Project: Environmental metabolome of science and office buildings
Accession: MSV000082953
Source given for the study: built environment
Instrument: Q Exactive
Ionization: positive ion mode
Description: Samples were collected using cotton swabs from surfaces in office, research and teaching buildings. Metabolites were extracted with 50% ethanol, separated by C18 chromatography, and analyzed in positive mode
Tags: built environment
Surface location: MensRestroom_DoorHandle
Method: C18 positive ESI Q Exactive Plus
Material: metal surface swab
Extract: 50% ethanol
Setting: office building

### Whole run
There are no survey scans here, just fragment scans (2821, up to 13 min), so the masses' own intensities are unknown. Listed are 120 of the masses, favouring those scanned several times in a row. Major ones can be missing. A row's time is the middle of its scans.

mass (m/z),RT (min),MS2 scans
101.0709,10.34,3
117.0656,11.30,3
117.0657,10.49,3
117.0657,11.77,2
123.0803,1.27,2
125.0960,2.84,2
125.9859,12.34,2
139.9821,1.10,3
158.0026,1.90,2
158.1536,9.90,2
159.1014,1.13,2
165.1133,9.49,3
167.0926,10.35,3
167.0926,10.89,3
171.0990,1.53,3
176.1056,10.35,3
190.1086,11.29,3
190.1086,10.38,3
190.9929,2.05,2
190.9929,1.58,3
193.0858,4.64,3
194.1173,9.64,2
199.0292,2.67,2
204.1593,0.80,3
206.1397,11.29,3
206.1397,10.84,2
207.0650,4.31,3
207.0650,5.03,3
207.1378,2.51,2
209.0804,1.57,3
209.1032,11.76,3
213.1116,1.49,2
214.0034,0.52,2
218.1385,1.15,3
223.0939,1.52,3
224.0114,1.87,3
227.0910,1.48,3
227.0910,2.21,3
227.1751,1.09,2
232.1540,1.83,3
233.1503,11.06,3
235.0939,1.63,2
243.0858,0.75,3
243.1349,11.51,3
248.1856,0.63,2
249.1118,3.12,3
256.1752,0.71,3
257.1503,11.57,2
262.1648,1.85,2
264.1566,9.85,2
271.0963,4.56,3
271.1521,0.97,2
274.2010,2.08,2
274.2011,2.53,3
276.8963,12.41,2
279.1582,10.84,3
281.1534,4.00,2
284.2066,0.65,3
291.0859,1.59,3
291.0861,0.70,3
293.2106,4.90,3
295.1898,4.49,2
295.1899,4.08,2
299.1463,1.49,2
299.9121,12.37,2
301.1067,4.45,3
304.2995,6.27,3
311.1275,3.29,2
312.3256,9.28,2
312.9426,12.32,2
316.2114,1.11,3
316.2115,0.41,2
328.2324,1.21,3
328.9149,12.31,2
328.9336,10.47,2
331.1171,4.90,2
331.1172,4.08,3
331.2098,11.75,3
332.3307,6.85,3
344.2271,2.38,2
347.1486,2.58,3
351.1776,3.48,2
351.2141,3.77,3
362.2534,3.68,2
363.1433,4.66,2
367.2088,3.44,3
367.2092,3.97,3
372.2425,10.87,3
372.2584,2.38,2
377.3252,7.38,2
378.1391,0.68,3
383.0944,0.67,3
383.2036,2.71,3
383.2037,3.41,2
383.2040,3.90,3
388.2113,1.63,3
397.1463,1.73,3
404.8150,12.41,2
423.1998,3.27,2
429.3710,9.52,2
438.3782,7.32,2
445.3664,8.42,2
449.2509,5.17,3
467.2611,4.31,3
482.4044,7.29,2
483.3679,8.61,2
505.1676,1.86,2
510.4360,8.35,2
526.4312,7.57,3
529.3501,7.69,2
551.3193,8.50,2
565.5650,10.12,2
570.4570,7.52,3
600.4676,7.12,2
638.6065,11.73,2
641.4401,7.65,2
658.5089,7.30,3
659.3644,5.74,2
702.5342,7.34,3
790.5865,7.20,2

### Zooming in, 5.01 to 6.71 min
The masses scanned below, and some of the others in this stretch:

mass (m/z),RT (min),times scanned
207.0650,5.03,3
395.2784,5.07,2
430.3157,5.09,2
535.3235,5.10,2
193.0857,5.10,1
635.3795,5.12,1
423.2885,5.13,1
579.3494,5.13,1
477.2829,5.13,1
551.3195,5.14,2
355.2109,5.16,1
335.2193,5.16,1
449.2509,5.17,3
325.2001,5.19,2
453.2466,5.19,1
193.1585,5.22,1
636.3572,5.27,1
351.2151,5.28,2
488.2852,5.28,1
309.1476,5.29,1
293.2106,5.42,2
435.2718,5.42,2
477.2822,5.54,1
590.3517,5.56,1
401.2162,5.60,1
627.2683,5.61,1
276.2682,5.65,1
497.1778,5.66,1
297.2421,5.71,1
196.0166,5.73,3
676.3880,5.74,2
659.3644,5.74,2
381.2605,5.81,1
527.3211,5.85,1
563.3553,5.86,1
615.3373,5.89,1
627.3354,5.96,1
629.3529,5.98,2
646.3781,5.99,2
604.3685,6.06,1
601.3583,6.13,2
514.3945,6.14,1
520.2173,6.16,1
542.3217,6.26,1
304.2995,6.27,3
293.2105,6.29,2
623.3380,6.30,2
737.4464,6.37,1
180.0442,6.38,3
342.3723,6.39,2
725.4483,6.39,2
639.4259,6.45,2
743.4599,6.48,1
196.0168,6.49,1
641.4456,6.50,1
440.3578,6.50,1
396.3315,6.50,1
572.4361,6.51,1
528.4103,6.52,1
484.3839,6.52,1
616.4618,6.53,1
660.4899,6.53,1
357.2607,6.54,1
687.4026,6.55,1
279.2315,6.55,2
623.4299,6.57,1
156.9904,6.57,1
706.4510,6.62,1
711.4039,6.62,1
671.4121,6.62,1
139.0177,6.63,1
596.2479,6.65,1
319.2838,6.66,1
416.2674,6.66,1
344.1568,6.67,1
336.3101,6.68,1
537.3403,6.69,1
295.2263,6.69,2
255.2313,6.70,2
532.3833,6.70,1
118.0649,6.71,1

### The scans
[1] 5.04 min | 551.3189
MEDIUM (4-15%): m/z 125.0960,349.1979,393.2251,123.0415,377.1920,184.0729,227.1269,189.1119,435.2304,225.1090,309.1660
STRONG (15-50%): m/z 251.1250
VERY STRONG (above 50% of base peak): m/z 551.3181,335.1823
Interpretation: Ion formula probably C28H48NaO9+. (p = 0.69).
Assigned peaks: 551.3181: C28H48NaO9+ (precursor); 393.2251: C20H34NaO6+; 377.1920: C19H30NaO6+; 349.1979: C18H30NaO5+; 335.1823: C17H28NaO5+; 309.1660: C15H26NaO5+; 251.1250: C12H20NaO4+; 227.1269: C12H19O4+; 225.1090: C10H18NaO4+; 189.1119: C9H17O4+; 125.0960: C8H13O+; 123.0415: C5H8NaO2+

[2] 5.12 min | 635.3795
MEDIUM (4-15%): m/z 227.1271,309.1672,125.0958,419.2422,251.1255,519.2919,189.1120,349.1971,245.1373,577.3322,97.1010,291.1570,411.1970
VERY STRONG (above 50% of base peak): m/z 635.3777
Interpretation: Likely formula C35H54O10 ([M+H]+, ion C35H55O10+). This scan alone may not settle the call. (p = 0.74).
Candidates for C35H54O10 [M+H]+, with the chance of each: C=C(C)C1CCC(C)=CC1c1c(OC(=O)COCCOCCOC)cc(CCCCC)cc1OC(=O)COCCOCCOC 31%; something else 69%
Assigned peaks: 635.3777: C35H55O10+ (precursor); 419.2422: C24H35O6+; 245.1373: C12H21O5+; 227.1271: C12H19O4+; 189.1120: C9H17O4+; 125.0958: C8H13O+; 97.1010: C7H13+

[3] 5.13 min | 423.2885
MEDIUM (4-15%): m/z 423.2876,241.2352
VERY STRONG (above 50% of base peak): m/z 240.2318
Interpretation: [M+H]+ of C20H42N2O5S; probably CCCCCCCCCCCC(=O)NCCC[N+](C)(C)CC(O)CS(=O)(=O)[O-] or a near isomer. (p = 0.77).
Assigned peaks: 423.2876: C20H43N2O5S+ (precursor); 240.2318: C15H30NO+

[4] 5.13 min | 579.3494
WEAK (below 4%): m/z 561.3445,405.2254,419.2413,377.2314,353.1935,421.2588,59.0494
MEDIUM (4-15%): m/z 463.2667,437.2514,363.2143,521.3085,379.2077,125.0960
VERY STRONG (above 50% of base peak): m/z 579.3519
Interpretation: Fragments with one fitting formula: 125.0960 C8H13O+, 59.0494 C3H7O+. Formula candidates: C30H52NaO9+, score 0.24.

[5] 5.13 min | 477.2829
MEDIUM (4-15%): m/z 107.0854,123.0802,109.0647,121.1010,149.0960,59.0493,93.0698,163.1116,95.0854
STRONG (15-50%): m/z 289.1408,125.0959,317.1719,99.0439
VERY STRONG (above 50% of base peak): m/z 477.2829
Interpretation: Fragments with one fitting formula: 163.1116 C11H15O+, 149.0960 C10H13O+, 125.0959 C8H13O+, 123.0802 C8H11O+, 121.1010 C9H13+, 109.0647 C7H9O+, 107.0854 C8H11+, 99.0439 C5H7O2+, 95.0854 C7H11+, 93.0698 C7H9+, 59.0493 C3H7O+. Formula candidates: C25H42NaO7+, score 0.18.

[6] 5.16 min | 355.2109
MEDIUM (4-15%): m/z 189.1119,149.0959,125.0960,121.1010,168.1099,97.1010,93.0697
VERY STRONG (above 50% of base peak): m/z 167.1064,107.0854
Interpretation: Likely formula C19H30O6 ([M+H]+, ion C19H31O6+). (p = 0.90).
Assigned peaks: 189.1119: C9H17O4+; 167.1064: C10H15O2+; 149.0959: C10H13O+; 125.0960: C8H13O+; 121.1010: C9H13+; 107.0854: C8H11+; 97.1010: C7H13+; 93.0697: C7H9+

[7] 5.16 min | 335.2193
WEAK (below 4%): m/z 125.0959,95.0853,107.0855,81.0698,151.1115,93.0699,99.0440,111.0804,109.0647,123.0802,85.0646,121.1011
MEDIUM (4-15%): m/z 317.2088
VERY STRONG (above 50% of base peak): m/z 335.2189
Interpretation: Ion formula probably C18H32NaO4+. (p = 0.56).
Assigned peaks: 335.2189: C18H32NaO4+ (precursor); 317.2088: C18H30NaO3+; 151.1115: C10H15O+; 125.0959: C8H13O+; 123.0802: C8H11O+; 121.1011: C9H13+; 111.0804: C7H11O+; 109.0647: C7H9O+; 107.0855: C8H11+; 99.0440: C5H7O2+; 95.0853: C7H11+; 93.0699: C7H9+; 85.0646: C5H9O+; 81.0698: C6H9+

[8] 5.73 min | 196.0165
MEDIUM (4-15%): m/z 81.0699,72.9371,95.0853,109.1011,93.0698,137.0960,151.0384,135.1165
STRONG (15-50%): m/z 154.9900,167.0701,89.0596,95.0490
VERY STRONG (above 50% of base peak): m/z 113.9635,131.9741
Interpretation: Reads as iron adduct ion (FeC6H10N3O+). This scan alone may not settle the call. (p = 0.72)

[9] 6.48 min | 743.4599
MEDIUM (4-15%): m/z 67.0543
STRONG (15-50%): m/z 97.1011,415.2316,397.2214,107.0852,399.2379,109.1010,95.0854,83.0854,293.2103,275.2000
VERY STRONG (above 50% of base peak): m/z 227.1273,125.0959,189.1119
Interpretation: Fragments with one fitting formula: 125.0959 C8H13O+, 109.1010 C8H13+, 107.0852 C8H11+, 97.1011 C7H13+, 95.0854 C7H11+, 83.0854 C6H11+, 67.0543 C5H7+. Formula candidates: C38H68N2O10P+, score 0.14.

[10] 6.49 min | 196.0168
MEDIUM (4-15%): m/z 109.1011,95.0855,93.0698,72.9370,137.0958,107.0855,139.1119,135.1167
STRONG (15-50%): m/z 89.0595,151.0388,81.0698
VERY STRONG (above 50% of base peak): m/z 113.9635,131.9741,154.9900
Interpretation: Reads as iron adduct ion (FeC6H10N3O+). (p = 0.60)

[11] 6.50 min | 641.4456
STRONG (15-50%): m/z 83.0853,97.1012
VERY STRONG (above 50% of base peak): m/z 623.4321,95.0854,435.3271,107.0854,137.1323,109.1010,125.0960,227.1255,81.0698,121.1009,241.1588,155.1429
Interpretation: Fragments with one fitting formula: 155.1429 C10H19O+, 137.1323 C10H17+, 125.0960 C8H13O+, 121.1009 C9H13+, 109.1010 C8H13+, 107.0854 C8H11+, 97.1012 C7H13+, 95.0854 C7H11+, 83.0853 C6H11+, 81.0698 C6H9+.

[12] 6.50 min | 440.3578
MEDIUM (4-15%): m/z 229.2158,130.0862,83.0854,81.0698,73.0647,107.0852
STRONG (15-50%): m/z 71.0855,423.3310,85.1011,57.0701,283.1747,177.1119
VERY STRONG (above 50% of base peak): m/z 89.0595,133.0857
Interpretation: [M+NH4]+ of C22H46O7; a weak lead is CCCCCCCCCCOCCOCCOCCOCCOCCOCCO or something close to it. (p = 0.63). Class: Organooxygen compounds.
Assigned peaks: 423.3310: C22H47O7+; 283.1747: C12H27O7+; 229.2158: C14H29O2+; 177.1119: C8H17O4+; 133.0857: C6H13O3+; 107.0852: C8H11+; 89.0595: C4H9O2+; 85.1011: C6H13+; 83.0854: C6H11+; 81.0698: C6H9+; 73.0647: C4H9O+; 71.0855: C5H11+; 57.0701: C4H9+

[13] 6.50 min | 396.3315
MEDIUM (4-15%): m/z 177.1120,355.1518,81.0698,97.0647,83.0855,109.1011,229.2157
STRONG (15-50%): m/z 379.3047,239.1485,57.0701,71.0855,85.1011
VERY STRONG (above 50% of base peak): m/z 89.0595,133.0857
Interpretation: [M+NH4]+ of C20H42O6; a weak lead is 2-[2-[2-[2-(2-decoxyethoxy)ethoxy]ethoxy]ethoxy]ethanol, CCCCCCCCCCOCCOCCOCCOCCOCCO or something close to it. (p = 0.51).
Assigned peaks: 379.3047: C20H43O6+; 239.1485: C10H23O6+; 177.1120: C8H17O4+; 133.0857: C6H13O3+; 109.1011: C8H13+; 97.0647: C6H9O+; 89.0595: C4H9O2+; 85.1011: C6H13+; 83.0855: C6H11+; 81.0698: C6H9+; 71.0855: C5H11+; 57.0701: C4H9+

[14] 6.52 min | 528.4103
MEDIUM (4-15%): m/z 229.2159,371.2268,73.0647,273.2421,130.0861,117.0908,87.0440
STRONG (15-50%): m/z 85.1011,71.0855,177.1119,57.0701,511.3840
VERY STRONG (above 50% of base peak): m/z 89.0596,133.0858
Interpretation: [M+NH4]+ of C26H54O9; probably CCCCCCCCCCOCCOCCOCCOCCOCCOCCOCCOCCO or a near isomer. (p = 0.70). Class: Organooxygen compounds.
Assigned peaks: 511.3840: C26H55O9+; 371.2268: C16H35O9+; 273.2421: C16H33O3+; 229.2159: C14H29O2+; 177.1119: C8H17O4+; 133.0858: C6H13O3+; 117.0908: C6H13O2+; 89.0596: C4H9O2+; 87.0440: C4H7O2+; 85.1011: C6H13+; 73.0647: C4H9O+; 71.0855: C5H11+; 57.0701: C4H9+

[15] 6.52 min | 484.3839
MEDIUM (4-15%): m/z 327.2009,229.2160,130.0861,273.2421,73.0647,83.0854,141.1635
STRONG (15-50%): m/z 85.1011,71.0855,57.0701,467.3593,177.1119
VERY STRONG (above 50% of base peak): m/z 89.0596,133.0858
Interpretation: [M+NH4]+ of C24H50O8; a weak lead is CCCCCCCCCCOCCOCCOCCOCCOCCOCCOCCO or something close to it. (p = 0.67). Class: Organooxygen compounds.
Assigned peaks: 327.2009: C14H31O8+; 229.2160: C14H29O2+; 177.1119: C8H17O4+; 141.1635: C10H21+; 133.0858: C6H13O3+; 89.0596: C4H9O2+; 85.1011: C6H13+; 83.0854: C6H11+; 73.0647: C4H9O+; 71.0855: C5H11+; 57.0701: C4H9+

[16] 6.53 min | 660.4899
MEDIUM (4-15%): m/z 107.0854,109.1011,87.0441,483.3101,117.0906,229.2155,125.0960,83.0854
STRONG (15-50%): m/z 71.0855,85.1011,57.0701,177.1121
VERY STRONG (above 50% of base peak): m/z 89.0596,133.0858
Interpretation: [M+NH4]+ of C32H66O12; a weak lead is CCCCCCCCCCOCCOCCOCCOCCOCCOCCOCCOCCOCCOCCOCCO or something close to it. (p = 0.57). Class: Organooxygen compounds.
Assigned peaks: 229.2155: C14H29O2+; 177.1121: C8H17O4+; 133.0858: C6H13O3+; 125.0960: C8H13O+; 117.0906: C6H13O2+; 109.1011: C8H13+; 107.0854: C8H11+; 89.0596: C4H9O2+; 87.0441: C4H7O2+; 85.1011: C6H13+; 83.0854: C6H11+; 71.0855: C5H11+; 57.0701: C4H9+

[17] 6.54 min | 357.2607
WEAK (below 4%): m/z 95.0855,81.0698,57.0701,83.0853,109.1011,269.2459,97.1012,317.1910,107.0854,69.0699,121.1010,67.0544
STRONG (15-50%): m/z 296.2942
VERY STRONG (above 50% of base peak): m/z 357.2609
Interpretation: Ion formula probably C18H38NaO5+.

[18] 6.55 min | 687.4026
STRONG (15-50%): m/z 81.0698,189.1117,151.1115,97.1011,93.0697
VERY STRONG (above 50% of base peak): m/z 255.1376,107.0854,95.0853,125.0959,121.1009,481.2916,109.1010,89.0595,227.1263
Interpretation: Fragments with one fitting formula: 151.1115 C10H15O+, 125.0959 C8H13O+, 121.1009 C9H13+, 109.1010 C8H13+, 107.0854 C8H11+, 97.1011 C7H13+, 95.0853 C7H11+, 93.0697 C7H9+, 89.0595 C4H9O2+, 81.0698 C6H9+. Commonly read as 89.0595 (polyethylene glycol unit), though other structures fit.

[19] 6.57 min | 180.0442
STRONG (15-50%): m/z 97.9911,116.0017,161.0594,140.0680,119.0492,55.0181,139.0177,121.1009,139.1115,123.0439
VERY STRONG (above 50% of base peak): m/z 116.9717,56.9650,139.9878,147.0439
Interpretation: Fragments with one fitting formula: 55.0181 C3H3O+.

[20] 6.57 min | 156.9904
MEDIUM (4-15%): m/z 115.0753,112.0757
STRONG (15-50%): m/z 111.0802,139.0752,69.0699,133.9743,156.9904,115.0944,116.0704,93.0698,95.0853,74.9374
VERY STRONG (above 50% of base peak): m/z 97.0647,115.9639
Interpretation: Unassigned.

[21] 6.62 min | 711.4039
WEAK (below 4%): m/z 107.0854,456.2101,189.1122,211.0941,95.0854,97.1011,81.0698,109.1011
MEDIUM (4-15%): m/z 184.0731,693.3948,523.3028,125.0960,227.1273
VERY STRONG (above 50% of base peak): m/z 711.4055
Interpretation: Mass differences fit H2O to 693.3948. Fragments with one fitting formula: 125.0960 C8H13O+, 109.1011 C8H13+, 107.0854 C8H11+, 97.1011 C7H13+, 95.0854 C7H11+, 81.0698 C6H9+.

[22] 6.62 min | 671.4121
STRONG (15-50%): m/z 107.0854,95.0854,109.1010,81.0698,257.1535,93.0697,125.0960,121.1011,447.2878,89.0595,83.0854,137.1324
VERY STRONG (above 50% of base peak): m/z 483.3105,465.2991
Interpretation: Fragments with one fitting formula: 137.1324 C10H17+, 125.0960 C8H13O+, 121.1011 C9H13+, 109.1010 C8H13+, 107.0854 C8H11+, 95.0854 C7H11+, 93.0697 C7H9+, 89.0595 C4H9O2+, 83.0854 C6H11+, 81.0698 C6H9+. Commonly read as 89.0595 (polyethylene glycol unit), though other structures fit.

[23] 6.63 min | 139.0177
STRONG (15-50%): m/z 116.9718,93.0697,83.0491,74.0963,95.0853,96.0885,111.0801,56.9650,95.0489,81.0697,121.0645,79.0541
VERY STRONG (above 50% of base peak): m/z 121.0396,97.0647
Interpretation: No annotation.

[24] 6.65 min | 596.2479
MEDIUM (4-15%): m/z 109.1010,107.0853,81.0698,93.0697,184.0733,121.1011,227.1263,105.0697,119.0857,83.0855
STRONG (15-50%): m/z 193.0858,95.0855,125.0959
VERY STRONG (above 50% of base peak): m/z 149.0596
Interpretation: Formula candidates: C32H38NO10+, score 0.68. Assuming C32H38NO10+: fragments: 193.0858 C11H13O3+, 149.0596 C9H9O2+, 125.0959 C8H13O+, 121.1011 C9H13+, 119.0857 C9H11+, 109.1010 C8H13+, 107.0853 C8H11+, 105.0697 C8H9+, 95.0855 C7H11+, 93.0697 C7H9+, 83.0855 C6H11+, 81.0698 C6H9+.

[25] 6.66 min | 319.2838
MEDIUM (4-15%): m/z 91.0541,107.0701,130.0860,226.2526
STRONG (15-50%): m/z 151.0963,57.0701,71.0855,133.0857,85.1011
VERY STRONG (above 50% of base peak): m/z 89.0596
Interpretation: Neutral formula C18H38O4 ([M+H]+); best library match Triethylene Glycol Monododecyl Ether, SMILES CCCCCCCCCCCCOCCOCCOCCO. Branching and double-bond position are not determined by this spectrum.
Assigned peaks: 151.0963: C6H15O4+; 107.0701: C4H11O3+; 85.1011: C6H13+; 71.0855: C5H11+; 57.0701: C4H9+

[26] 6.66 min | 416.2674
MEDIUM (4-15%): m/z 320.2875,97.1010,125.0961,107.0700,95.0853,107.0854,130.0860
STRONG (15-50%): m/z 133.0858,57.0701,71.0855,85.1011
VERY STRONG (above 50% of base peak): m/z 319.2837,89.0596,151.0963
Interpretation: [M+NH4]+ of C18H38O7S; a weak lead is 2-[2-(2-dodecoxyethoxy)ethoxy]ethyl hydrogen sulfate, CCCCCCCCCCCCOCCOCCOCCOS(=O)(=O)O or something close to it. (p = 0.68). Class: Organic sulfuric acids and derivatives.
Assigned peaks: 319.2837: C18H39O4+; 151.0963: C6H15O4+; 133.0858: C6H13O3+; 125.0961: C8H13O+; 107.0854: C8H11+; 107.0700: C4H11O3+; 97.1010: C7H13+; 95.0853: C7H11+; 89.0596: C4H9O2+; 85.1011: C6H13+; 71.0855: C5H11+; 57.0701: C4H9+

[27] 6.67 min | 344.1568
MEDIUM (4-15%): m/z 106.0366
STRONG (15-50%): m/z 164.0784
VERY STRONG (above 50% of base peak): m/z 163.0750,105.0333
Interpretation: Tentatively Di(propylene glycol) dibenzoate, CC(COCC(C)OC(=O)c1ccccc1)OC(=O)c1ccccc1 (C20H22O5, [M+H]+). (p = 0.57) Class: Benzene and substituted derivatives. What was isolated is the M+1 isotope of that ion.

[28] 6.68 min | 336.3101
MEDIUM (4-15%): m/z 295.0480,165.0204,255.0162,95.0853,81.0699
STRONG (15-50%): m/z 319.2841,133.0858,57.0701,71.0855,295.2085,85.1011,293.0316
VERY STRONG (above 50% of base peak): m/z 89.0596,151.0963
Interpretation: Appears at about the same time as scan 25, and the two masses fit one molecule, C18H38O4, as [M+H]+ there and [M+NH4]+ here. [M+NH4]+ of C18H38O4; probably Triethylene Glycol Monododecyl Ether, CCCCCCCCCCCCOCCOCCOCCO or a near isomer. (p = 0.75). Class: Organooxygen compounds.
Assigned peaks: 319.2841: C18H39O4+; 151.0963: C6H15O4+; 95.0853: C7H11+; 85.1011: C6H13+; 81.0699: C6H9+; 71.0855: C5H11+; 57.0701: C4H9+

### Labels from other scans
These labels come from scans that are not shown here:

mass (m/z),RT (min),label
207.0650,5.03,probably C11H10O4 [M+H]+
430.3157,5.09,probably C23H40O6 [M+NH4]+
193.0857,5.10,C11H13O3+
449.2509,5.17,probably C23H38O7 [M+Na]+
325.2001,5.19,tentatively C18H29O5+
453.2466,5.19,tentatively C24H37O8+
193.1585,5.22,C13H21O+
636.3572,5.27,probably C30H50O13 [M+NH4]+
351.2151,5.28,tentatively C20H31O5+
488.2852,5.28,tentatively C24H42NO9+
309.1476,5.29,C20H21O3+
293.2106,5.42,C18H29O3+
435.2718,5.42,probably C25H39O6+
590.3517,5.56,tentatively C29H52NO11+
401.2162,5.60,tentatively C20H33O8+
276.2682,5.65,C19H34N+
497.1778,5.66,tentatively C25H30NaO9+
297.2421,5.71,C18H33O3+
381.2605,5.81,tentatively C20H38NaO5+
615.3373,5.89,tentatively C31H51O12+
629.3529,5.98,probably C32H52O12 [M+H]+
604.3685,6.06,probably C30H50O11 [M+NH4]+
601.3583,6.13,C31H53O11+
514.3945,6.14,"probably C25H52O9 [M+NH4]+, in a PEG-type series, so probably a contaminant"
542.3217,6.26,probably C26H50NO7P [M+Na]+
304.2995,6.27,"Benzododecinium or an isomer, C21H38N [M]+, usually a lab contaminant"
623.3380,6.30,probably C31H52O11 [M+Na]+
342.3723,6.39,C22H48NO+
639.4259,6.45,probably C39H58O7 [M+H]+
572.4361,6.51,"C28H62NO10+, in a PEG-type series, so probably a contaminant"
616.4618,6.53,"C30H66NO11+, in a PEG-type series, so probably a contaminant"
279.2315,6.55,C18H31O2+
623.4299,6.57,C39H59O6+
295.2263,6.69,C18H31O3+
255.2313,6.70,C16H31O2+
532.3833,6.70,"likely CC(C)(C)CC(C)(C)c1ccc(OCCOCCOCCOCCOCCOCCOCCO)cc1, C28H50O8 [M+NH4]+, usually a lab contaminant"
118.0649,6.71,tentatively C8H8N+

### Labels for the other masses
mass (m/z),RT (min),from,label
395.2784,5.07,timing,probably [M+H-H2O]+ of the molecule that gives 430.3157 (C23H40O6)
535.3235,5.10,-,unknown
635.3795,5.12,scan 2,probably C35H54O10 [M+H]+
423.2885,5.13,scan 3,"likely CCCCCCCCCCCC(=O)NCCC[N+](C)(C)CC(O)CS(=O)(=O)[O-] or an isomer, C20H42N2O5S [M+H]+, usually a lab contaminant"
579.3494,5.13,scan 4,unknown
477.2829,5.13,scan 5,unknown
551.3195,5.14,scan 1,tentatively C28H48NaO9+
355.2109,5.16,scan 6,probably C19H30O6 [M+H]+
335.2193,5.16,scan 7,tentatively C18H32NaO4+
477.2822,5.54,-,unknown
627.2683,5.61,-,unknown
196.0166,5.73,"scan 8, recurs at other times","probably an iron adduct ion (perhaps background, or a peak's tail)"
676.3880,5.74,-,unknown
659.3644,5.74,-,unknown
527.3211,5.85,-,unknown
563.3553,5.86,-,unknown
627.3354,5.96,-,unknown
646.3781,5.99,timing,probably [M+NH4]+ of the molecule that gives 629.3529 (C32H52O12)
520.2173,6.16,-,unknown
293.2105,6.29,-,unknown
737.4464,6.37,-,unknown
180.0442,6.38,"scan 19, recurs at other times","unknown (perhaps background, or a peak's tail)"
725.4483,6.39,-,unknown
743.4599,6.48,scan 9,unknown
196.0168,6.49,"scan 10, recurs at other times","probably an iron adduct ion (perhaps background, or a peak's tail)"
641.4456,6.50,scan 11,unknown
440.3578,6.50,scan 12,"tentatively CCCCCCCCCCOCCOCCOCCOCCOCCOCCO or an isomer, C22H46O7 [M+NH4]+, usually a lab contaminant"
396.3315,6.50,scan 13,"tentatively 2-[2-[2-[2-(2-decoxyethoxy)ethoxy]ethoxy]ethoxy]ethanol or an isomer, C20H42O6 [M+NH4]+, usually a lab contaminant"
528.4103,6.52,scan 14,"likely CCCCCCCCCCOCCOCCOCCOCCOCCOCCOCCOCCO or an isomer, C26H54O9 [M+NH4]+, usually a lab contaminant"
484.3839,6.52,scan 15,"tentatively CCCCCCCCCCOCCOCCOCCOCCOCCOCCOCCO or an isomer, C24H50O8 [M+NH4]+, usually a lab contaminant"
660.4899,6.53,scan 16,"tentatively CCCCCCCCCCOCCOCCOCCOCCOCCOCCOCCOCCOCCOCCOCCO or an isomer, C32H66O12 [M+NH4]+, usually a lab contaminant"
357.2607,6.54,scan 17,tentatively C18H38NaO5+
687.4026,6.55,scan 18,unknown
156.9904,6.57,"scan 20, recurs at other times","unknown (perhaps background, or a peak's tail)"
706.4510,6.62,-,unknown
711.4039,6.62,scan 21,unknown
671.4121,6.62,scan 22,unknown
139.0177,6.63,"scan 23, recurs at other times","unknown (perhaps background, or a peak's tail)"
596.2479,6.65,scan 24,unknown
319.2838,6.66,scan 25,"putatively Triethylene Glycol Monododecyl Ether or an isomer, C18H38O4 [M+H]+, usually a lab contaminant"
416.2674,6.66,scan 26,"tentatively 2-[2-(2-dodecoxyethoxy)ethoxy]ethyl hydrogen sulfate or an isomer, C18H38O7S [M+NH4]+, usually a lab contaminant"
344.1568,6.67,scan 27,perhaps an isotope peak of C20H23O5+
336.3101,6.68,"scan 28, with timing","probably [M+NH4]+ of the molecule that gives 319.2838 (putatively Triethylene Glycol Monododecyl Ether or an isomer), usually a lab contaminant"
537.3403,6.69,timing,"probably [M+Na]+ of the molecule that gives 532.3833 (C28H50O8), usually a lab contaminant"

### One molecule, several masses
- At 5.09 min, 2 masses probably come from one molecule, C23H40O6: 430.3157 [M+NH4]+ and 395.2784 [M+H-H2O]+.
- At 5.98 min, 2 masses probably come from one molecule, C32H52O12: 629.3529 [M+H]+ and 646.3781 [M+NH4]+.
- At 6.66 min, 2 masses probably come from one molecule, putatively Triethylene Glycol Monododecyl Ether or an isomer (C18H38O4), usually a lab contaminant: 319.2838 [M+H]+ and 336.3101 [M+NH4]+.
- At 6.70 min, 2 masses probably come from one molecule, likely CC(C)(C)CC(C)(C)c1ccc(OCCOCCOCCOCCOCCOCCOCCO)cc1 (C28H50O8), usually a lab contaminant: 532.3833 [M+NH4]+ and 537.3403 [M+Na]+.